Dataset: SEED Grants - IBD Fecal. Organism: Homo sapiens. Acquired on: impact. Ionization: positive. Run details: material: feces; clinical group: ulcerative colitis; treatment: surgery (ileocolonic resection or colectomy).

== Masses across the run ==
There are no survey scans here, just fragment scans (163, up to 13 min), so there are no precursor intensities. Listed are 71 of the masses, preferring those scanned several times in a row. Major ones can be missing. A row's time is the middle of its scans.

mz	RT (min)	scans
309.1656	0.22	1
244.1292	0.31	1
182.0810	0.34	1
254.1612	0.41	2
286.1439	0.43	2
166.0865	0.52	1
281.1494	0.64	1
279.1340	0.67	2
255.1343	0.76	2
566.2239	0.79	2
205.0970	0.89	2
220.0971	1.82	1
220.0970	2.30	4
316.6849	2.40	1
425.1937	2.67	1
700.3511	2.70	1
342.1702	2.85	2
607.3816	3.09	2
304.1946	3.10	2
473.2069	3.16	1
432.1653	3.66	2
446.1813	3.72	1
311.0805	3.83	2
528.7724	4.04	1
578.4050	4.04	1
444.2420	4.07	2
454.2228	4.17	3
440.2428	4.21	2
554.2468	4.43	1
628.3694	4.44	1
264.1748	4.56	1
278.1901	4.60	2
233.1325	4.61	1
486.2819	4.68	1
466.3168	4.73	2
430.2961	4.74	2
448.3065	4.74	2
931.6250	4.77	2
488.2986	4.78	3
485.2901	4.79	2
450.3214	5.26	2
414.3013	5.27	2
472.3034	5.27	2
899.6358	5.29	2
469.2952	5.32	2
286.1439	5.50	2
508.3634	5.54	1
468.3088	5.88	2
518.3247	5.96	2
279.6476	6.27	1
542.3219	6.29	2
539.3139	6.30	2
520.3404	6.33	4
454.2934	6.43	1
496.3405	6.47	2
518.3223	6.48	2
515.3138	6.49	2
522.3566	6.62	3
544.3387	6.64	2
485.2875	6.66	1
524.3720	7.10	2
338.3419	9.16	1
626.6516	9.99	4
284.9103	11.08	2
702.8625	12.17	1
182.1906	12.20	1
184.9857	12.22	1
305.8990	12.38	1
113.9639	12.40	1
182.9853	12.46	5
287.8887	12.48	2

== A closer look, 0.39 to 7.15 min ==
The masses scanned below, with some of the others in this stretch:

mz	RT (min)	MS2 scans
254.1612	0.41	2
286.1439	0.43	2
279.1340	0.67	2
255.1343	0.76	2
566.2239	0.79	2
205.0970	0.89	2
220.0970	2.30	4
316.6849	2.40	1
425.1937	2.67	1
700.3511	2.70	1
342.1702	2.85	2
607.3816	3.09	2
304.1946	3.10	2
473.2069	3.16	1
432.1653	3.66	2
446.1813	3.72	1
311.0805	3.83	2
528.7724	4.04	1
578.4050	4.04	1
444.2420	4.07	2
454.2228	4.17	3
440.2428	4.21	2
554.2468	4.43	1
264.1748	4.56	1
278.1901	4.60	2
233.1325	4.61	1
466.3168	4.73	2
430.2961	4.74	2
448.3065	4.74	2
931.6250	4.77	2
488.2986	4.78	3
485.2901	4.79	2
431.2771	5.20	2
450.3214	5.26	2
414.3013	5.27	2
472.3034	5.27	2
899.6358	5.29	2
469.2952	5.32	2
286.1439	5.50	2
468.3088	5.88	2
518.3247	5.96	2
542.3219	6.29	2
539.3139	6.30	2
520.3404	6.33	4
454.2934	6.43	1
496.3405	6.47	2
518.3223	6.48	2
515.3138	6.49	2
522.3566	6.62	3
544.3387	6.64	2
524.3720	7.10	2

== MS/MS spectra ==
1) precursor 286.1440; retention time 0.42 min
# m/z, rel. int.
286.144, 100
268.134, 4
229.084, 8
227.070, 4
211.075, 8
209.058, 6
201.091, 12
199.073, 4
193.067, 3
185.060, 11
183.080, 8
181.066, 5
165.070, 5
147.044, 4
Ion C17H20NO3+, likely [M+H]+ of C17H19NO3; structure open. Confidence 0.98. Likely class: Morphinans.
Fragment ions:
  286.144 C17H20NO3+ (precursor)
  268.134 C17H18NO2+ loss of H2O
  227.070 C14H11O3+ loss of C3H9N
  211.075 C14H11O2+ loss of C3H9NO
  201.091 C13H13O2+ loss of C4H7NO
  185.060 C12H9O2+ loss of C5H11NO
  183.080 C13H11O+ loss of C4H9NO2
  181.066 C13H9O+ loss of C4H11NO2
  165.070 C13H9+ loss of C4H11NO3
  147.044 C9H7O2+ loss of C8H13NO

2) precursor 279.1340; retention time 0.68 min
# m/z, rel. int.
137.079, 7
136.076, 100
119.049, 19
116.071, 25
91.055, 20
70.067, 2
Neutral formula C14H18N2O4 ([M+H]+); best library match tyrosyl-proline, SMILES NC(Cc1ccc(O)cc1)C(=O)N1CCCC1C(=O)O. (Organic acids and derivatives / Carboxylic acids and derivatives).
Fragment ions:
  136.076 C8H10NO+ tyrosine immonium
  119.049 C8H7O+ loss of C6H12N2O3
  116.071 C5H10NO2+ (*N1CCCC1C(=O)O)
  91.055 C7H7+ benzyl/tropylium

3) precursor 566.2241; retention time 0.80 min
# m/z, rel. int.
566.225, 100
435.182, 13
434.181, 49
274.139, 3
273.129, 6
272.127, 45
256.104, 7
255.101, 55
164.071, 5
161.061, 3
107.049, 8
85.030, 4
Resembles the [M+H]+ spectrum of a known compound (CC(=O)N1CCc2ccc(O)c(OC3OC(COC4OCC(O)(CO)C4O)C(O)C(O)C3O)c2C1Cc1ccc(O)cc1, m/z 608.2338); the precursor differs by -C2H2O. Formula C27H35NO12, [M+H]+. The link is tentative.
Fragment ions:
  566.225 C27H36NO12+ (precursor)
  434.181 C22H28NO8+ loss of C5H8O4
  272.127 C16H18NO3+
  255.101 C16H15O3+
  164.071 C9H10NO2+
  107.049 C7H7O+

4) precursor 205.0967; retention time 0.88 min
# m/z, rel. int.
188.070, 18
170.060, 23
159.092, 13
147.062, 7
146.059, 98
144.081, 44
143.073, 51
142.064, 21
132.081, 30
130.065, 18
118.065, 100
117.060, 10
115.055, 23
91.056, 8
[M+H]+ of Tryptophan (C11H12N2O2); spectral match. NC(Cc1c[nH]c2ccccc12)C(=O)O. Compound class: Organoheterocyclic compounds > Indoles and derivatives.
Fragment ions:
  188.070 C11H10NO2+ loss of NH3
  170.060 C11H8NO+ loss of H2O + NH3
  159.092 C10H11N2+ tryptophan immonium
  146.059 C9H8NO+ loss of C2H5NO
  144.081 C10H10N+ loss of CH3NO2
  143.073 C10H9N+•
  142.064 C10H8N+ loss of CH5NO2
  132.081 C9H10N+ (*Cc1c[nH]c2ccccc12)
  130.065 C9H8N+ indolylmethyl (quinolinium)
  118.065 C8H8N+ (*c1c[nH]c2ccccc12)
  115.055 C9H7+ loss of C2H6N2O2

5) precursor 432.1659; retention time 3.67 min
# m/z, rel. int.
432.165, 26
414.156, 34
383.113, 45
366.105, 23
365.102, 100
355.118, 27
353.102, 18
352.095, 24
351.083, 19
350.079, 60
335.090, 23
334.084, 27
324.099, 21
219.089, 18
Ion formula C22H26NO8+; adduct and structure open. Confidence 0.98. Likely class: Stilbenes.
Fragment ions:
  432.165 C22H26NO8+ (precursor)
  414.156 C22H24NO7+ loss of H2O
  383.113 C21H19O7+
  365.102 C21H17O6+
  355.118 C20H19O6+ loss of C2H7NO2
  353.102 C20H17O6+
  352.095 C20H16O6+•
  350.079 C20H14O6+•
  335.090 C20H15O5+
  334.084 C20H14O5+•
  324.099 C19H16O5+•
  219.089 C12H13NO3+•

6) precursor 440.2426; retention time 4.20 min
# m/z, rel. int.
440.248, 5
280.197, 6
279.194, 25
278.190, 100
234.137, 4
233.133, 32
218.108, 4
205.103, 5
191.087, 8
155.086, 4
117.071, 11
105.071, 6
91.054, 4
Ion formula C26H34NO5+; adduct and structure open. Confidence 0.90.
Fragment ions:
  440.248 C26H34NO5+ (precursor)
  278.190 C20H24N+ loss of C6H10O5
  233.133 C18H17+

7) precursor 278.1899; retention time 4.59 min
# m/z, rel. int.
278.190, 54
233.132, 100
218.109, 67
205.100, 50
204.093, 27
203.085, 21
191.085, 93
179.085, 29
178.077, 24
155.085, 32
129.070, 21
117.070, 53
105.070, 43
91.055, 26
Ion formula C20H24N+; adduct and structure open. Confidence 1.00. Likely class: Dibenzocycloheptenes.
Fragment ions:
  278.190 C20H24N+ (precursor)
  233.132 C18H17+ loss of C2H7N
  218.109 C17H14+•
  205.100 C16H13+ loss of C4H11N
  204.093 C16H12+•
  191.085 C15H11+ loss of C5H13N
  179.085 C14H11+ loss of C6H13N
  178.077 C14H10+•
  155.085 C12H11+ loss of C8H13N
  129.070 C10H9+ loss of C10H15N
  117.070 C9H9+ loss of C11H15N
  105.070 C8H9+ loss of C12H15N
  91.055 C7H7+ loss of C13H17N

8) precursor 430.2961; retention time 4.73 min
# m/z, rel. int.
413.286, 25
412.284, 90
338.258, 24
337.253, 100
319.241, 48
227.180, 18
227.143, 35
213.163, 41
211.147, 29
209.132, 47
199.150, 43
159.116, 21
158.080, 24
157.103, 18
Ion formula C26H40NO4+; adduct and structure open. Confidence 1.00. Likely class: Steroids and steroid derivatives.
Fragment ions:
  412.284 C26H38NO3+ loss of H2O
  337.253 C24H33O+ loss of C2H7NO3
  319.241 C24H31+
  227.180 C17H23+
  227.143 C16H19O+
  213.163 C16H21+
  209.132 C16H17+
  159.116 C12H15+
  158.080 C7H12NO3+

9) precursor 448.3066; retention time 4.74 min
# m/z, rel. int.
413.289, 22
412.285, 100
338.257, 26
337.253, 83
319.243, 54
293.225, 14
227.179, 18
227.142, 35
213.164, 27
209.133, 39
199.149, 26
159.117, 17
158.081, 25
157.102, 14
Ion formula C26H42NO5+; adduct and structure open. Confidence 1.00. Likely class: Steroids and steroid derivatives.
Fragment ions:
  412.285 C26H38NO3+ loss of 2 H2O
  337.253 C24H33O+
  319.243 C24H31+
  227.179 C17H23+
  227.142 C16H19O+
  213.164 C16H21+
  209.133 C16H17+
  199.149 C15H19+
  159.117 C12H15+
  158.081 C7H12NO3+

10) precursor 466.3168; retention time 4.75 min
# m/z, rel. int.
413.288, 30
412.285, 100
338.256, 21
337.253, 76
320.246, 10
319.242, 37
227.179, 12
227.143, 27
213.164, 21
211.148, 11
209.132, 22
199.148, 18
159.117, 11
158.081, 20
Neutral formula C26H43NO6 ([M+H]+); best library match glycocholic acid, SMILES CC(CCC(=O)NCC(=O)O)C1CCC2C3C(O)CC4CC(O)CCC4(C)C3CC(O)C12C. A positional isomer or stereoisomer could give the same spectrum. (Steroids and steroid derivatives).
Fragment ions:
  412.285 C26H38NO3+ loss of 3 H2O
  337.253 C24H33O+
  319.242 C24H31+
  227.179 C17H23+
  227.143 C16H19O+
  213.164 C16H21+
  211.148 C16H19+
  209.132 C16H17+
  199.148 C15H19+
  159.117 C12H15+
  158.081 C7H12NO3+ (*C(C)CCC(=O)NCC(=O)O)

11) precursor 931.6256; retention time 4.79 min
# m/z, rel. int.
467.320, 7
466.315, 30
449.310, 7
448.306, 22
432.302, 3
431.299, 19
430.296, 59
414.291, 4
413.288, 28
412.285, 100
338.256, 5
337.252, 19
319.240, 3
Elutes with scan 10, and the two masses fit one molecule, C26H43NO6, as [M+H]+ there and [2M+H]+ here. The ion is then C52H87N2O12+.
Fragment ions:
  466.315 C26H44NO6+
  448.306 C26H42NO5+
  430.296 C26H40NO4+
  412.285 C26H38NO3+
  337.252 C24H33O+

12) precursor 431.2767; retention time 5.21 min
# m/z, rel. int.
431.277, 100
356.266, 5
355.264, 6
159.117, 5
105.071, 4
Ion formula C24H40NaO5+; adduct and structure open. Confidence 0.98.
Fragment ions:
  431.277 C24H40NaO5+ (precursor)
  355.264 C24H35O2+
  159.117 C12H15+

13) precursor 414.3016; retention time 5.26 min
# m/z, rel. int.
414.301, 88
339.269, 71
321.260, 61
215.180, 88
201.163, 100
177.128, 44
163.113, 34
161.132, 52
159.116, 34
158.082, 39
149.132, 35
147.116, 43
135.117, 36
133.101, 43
Ion formula C26H40NO3+; adduct and structure open. Confidence 1.00. Likely class: Steroids and steroid derivatives. Possibly formed in the source.
Fragment ions:
  414.301 C26H40NO3+ (precursor)
  339.269 C24H35O+ loss of C2H5NO2
  215.180 C16H23+ loss of C10H17NO3
  201.163 C15H21+
  177.128 C12H17O+
  161.132 C12H17+
  159.116 C12H15+
  158.082 C7H12NO3+
  149.132 C11H17+
  147.116 C11H15+
  135.117 C10H15+
  133.101 C10H13+

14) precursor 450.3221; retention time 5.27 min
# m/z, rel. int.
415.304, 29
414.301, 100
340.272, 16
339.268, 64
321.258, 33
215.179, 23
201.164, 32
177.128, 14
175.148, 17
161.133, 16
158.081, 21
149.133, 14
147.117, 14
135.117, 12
Ion formula C26H44NO5+; adduct and structure open. Confidence 1.00. Likely class: Steroids and steroid derivatives. Possibly formed in the source.
Fragment ions:
  414.301 C26H40NO3+ loss of 2 H2O
  339.268 C24H35O+
  321.258 C24H33+
  215.179 C16H23+
  201.164 C15H21+
  177.128 C12H17O+
  175.148 C13H19+
  161.133 C12H17+
  158.081 C7H12NO3+
  149.133 C11H17+
  147.117 C11H15+
  135.117 C10H15+

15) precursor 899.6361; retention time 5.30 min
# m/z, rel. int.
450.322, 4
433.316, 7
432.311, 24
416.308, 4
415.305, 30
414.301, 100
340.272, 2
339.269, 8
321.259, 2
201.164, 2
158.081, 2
Ion formula C52H87N2O10+; adduct and structure open. Confidence 1.00. Likely class: Steroids and steroid derivatives.
Fragment ions:
  432.311 C26H42NO4+
  414.301 C26H40NO3+
  339.269 C24H35O+

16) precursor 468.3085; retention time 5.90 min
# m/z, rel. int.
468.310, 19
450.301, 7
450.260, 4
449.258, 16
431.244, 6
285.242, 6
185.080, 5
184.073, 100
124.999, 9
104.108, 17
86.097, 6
LPC 14:0, C22H46NO7P, [M+H]+; lysophosphatidylcholine by its class-specific fragments. Branching and the place of the chain on the backbone are not determined.
Fragment ions:
  468.310 C22H47NO7P+ (precursor)
  285.242 C17H33O3+ loss of C5H14NO4P
  185.080 C9H13O4+
  184.073 C5H15NO4P+
  86.097 C5H12N+

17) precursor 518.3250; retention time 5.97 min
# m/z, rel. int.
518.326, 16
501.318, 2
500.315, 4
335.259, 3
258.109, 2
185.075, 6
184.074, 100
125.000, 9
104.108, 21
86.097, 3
Fragments are those of a lysophosphatidylcholine. Mass fits LPC 18:3, C26H48NO7P, as [M+H]+.
Fragment ions:
  518.326 C26H49NO7P+ (precursor)
  500.315 C26H47NO6P+ loss of H2O
  184.074 C5H15NO4P+
  125.000 C2H6O4P+
  104.108 C5H14NO+

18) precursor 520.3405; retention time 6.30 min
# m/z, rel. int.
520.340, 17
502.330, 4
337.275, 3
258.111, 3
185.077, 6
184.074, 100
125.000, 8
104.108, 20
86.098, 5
lysophosphatidylcholine; LPC 18:2; C26H50NO7P; [M+H]+. Double-bond position and branching are not determined.
Fragment ions:
  520.340 C26H51NO7P+ (precursor)
  502.330 C26H49NO6P+ loss of H2O
  184.074 C5H15NO4P+
  125.000 C2H6O4P+
  104.108 C5H14NO+

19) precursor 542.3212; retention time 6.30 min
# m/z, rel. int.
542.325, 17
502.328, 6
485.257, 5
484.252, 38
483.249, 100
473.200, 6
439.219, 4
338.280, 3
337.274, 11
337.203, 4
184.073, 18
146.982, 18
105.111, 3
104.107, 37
Comes out with scan 18, and the two masses fit one molecule, C26H50NO7P, as [M+H]+ there and [M+Na]+ here. The ion is then C26H50NNaO7P+.
Fragment ions:
  542.325 C26H50NNaO7P+ (precursor)
  483.249 C23H41NaO7P+ loss of C3H9N
  337.274 C21H37O3+
  146.982 C2H5NaO4P+
  104.107 C5H14NO+

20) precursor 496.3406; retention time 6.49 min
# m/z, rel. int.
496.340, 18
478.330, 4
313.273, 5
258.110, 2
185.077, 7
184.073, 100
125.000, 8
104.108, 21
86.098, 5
lysophosphatidylcholine; LPC 16:0; C24H50NO7P; [M+H]+. The spectrum gives chain length, not branching or attachment site.
Fragment ions:
  496.340 C24H51NO7P+ (precursor)
  478.330 C24H49NO6P+ loss of H2O
  313.273 C19H37O3+ loss of C5H14NO4P
  184.073 C5H15NO4P+
  125.000 C2H6O4P+
  104.108 C5H14NO+

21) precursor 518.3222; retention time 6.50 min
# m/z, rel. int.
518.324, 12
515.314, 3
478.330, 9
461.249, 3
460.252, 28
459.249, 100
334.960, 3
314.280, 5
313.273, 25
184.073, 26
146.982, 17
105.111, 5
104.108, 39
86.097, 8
Elutes with scan 20, and together they fit one molecule, C24H50NO7P, as [M+H]+ there and [M+Na]+ here. [M+Na]+ of LPC 16:0, C24H50NO7P. Confidence 0.95.
Fragment ions:
  518.324 C24H50NNaO7P+ (precursor)
  478.330 C24H49NO6P+ loss of HNaO
  459.249 C21H41NaO7P+ loss of C3H9N
  313.273 C19H37O3+
  146.982 C2H5NaO4P+
  104.108 C5H14NO+
  86.097 C5H12N+

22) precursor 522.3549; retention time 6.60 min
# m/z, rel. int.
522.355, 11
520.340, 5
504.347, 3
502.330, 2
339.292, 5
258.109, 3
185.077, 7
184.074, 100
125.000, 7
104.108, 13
[M+H]+ of LPC 18:1, C26H52NO7P (rule-based lipid annotation).
Fragment ions:
  522.355 C26H53NO7P+ (precursor)
  184.074 C5H15NO4P+
  125.000 C2H6O4P+
  104.108 C5H14NO+

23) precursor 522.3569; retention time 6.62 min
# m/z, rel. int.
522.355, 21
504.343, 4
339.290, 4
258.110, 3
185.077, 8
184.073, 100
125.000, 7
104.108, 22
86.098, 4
LPC 18:1, C26H52NO7P, [M+H]+; lysophosphatidylcholine by its class-specific fragments.
Fragment ions:
  522.355 C26H53NO7P+ (precursor)
  339.290 C21H39O3+ loss of C5H14NO4P
  184.073 C5H15NO4P+
  125.000 C2H6O4P+
  104.108 C5H14NO+

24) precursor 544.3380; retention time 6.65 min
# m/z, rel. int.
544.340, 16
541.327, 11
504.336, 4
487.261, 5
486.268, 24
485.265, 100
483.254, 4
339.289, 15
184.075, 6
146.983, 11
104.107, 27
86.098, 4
Comes out with scan 22, and the two masses fit one molecule, C26H52NO7P, as [M+H]+ there and [M+Na]+ here. That would make the ion C26H52NNaO7P+.
Fragment ions:
  544.340 C26H52NNaO7P+ (precursor)
  485.265 C23H43NaO7P+ loss of C3H9N
  339.289 C21H39O3+
  184.075 C12H10NO+
  104.107 C5H14NO+

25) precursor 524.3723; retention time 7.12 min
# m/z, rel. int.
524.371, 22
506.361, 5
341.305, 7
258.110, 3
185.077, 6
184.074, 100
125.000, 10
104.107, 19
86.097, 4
lysophosphatidylcholine; LPC 18:0; C26H54NO7P; [M+H]+.
Fragment ions:
  524.371 C26H55NO7P+ (precursor)
  506.361 C26H53NO6P+ loss of H2O
  341.305 C21H41O3+ loss of C5H14NO4P
  184.074 C5H15NO4P+
  125.000 C2H6O4P+
  104.107 C5H14NO+
  86.097 C5H12N+

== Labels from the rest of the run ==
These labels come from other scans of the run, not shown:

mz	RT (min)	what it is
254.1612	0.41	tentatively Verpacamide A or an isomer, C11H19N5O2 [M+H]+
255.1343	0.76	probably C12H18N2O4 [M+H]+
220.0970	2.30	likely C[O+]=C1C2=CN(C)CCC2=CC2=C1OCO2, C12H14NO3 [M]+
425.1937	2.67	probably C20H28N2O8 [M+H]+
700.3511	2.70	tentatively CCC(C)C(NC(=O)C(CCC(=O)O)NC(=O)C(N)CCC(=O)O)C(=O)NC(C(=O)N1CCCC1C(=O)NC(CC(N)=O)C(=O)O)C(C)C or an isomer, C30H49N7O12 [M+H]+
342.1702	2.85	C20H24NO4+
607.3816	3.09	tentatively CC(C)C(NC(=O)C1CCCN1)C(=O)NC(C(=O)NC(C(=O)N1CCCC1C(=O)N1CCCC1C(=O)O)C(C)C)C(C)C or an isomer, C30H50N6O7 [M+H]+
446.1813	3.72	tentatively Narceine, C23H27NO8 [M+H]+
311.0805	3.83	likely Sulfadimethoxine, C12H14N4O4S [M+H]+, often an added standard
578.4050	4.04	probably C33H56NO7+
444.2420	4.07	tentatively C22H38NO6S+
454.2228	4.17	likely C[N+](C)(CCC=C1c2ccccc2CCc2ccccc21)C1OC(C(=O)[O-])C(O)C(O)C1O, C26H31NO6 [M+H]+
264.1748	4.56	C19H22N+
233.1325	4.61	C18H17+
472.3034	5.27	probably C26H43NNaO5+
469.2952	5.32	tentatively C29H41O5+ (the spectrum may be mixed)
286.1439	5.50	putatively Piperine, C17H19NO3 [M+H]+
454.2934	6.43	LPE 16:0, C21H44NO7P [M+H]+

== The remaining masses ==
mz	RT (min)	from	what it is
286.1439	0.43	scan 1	probably C17H19NO3 [M+H]+
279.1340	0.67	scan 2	putatively tyrosyl-proline, C14H18N2O4 [M+H]+
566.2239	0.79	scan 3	probably C27H35NO12 [M+H]+
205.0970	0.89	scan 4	putatively Tryptophan, C11H12N2O2 [M+H]+
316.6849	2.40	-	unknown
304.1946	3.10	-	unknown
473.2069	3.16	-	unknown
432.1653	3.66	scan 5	C22H26NO8+
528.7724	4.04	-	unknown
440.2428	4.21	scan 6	C26H34NO5+
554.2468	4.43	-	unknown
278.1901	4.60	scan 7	C20H24N+
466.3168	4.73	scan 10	putatively glycocholic acid, C26H43NO6 [M+H]+
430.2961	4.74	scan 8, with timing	probably [M+H-2H2O]+ of the molecule that gives 466.3168 (putatively glycocholic acid)
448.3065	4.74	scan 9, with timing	probably [M+H-H2O]+ of the molecule that gives 466.3168 (putatively glycocholic acid)
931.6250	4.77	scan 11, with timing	probably [2M+H]+ of the molecule that gives 466.3168 (putatively glycocholic acid)
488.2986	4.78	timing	probably [M+Na]+ of the molecule that gives 466.3168 (putatively glycocholic acid)
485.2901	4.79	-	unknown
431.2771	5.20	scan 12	C24H40NaO5+
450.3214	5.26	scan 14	C26H44NO5+
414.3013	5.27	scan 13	C26H40NO3+
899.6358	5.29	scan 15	C52H87N2O10+
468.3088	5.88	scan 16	LPC 14:0, C22H46NO7P [M+H]+
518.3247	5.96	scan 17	LPC 18:3, C26H48NO7P [M+H]+
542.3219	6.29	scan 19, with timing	probably [M+Na]+ of the molecule that gives 520.3404 (LPC 18:2)
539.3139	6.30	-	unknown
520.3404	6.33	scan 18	LPC 18:2, C26H50NO7P [M+H]+
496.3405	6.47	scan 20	LPC 16:0, C24H50NO7P [M+H]+
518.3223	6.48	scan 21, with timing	probably [M+Na]+ of the molecule that gives 496.3405 (LPC 16:0)
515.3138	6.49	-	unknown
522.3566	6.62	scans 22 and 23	LPC 18:1, C26H52NO7P [M+H]+
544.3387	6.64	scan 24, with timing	probably [M+Na]+ of the molecule that gives 522.3566 (LPC 18:1)
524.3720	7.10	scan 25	LPC 18:0, C26H54NO7P [M+H]+

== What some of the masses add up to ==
- At 4.73 min, 5 masses probably come from one molecule, putatively glycocholic acid (C26H43NO6): 466.3168 [M+H]+, 488.2986 [M+Na]+, 448.3065 [M+H-H2O]+, 430.2961 [M+H-2H2O]+ and 931.6250 [2M+H]+.
- At 6.33 min, 2 masses probably come from one molecule, LPC 18:2 (C26H50NO7P): 520.3404 [M+H]+ and 542.3219 [M+Na]+.
- At 6.47 min, 2 masses probably come from one molecule, LPC 16:0 (C24H50NO7P): 496.3405 [M+H]+ and 518.3223 [M+Na]+.
- At 6.62 min, 2 masses probably come from one molecule, LPC 18:1 (C26H52NO7P): 522.3566 [M+H]+ and 544.3387 [M+Na]+.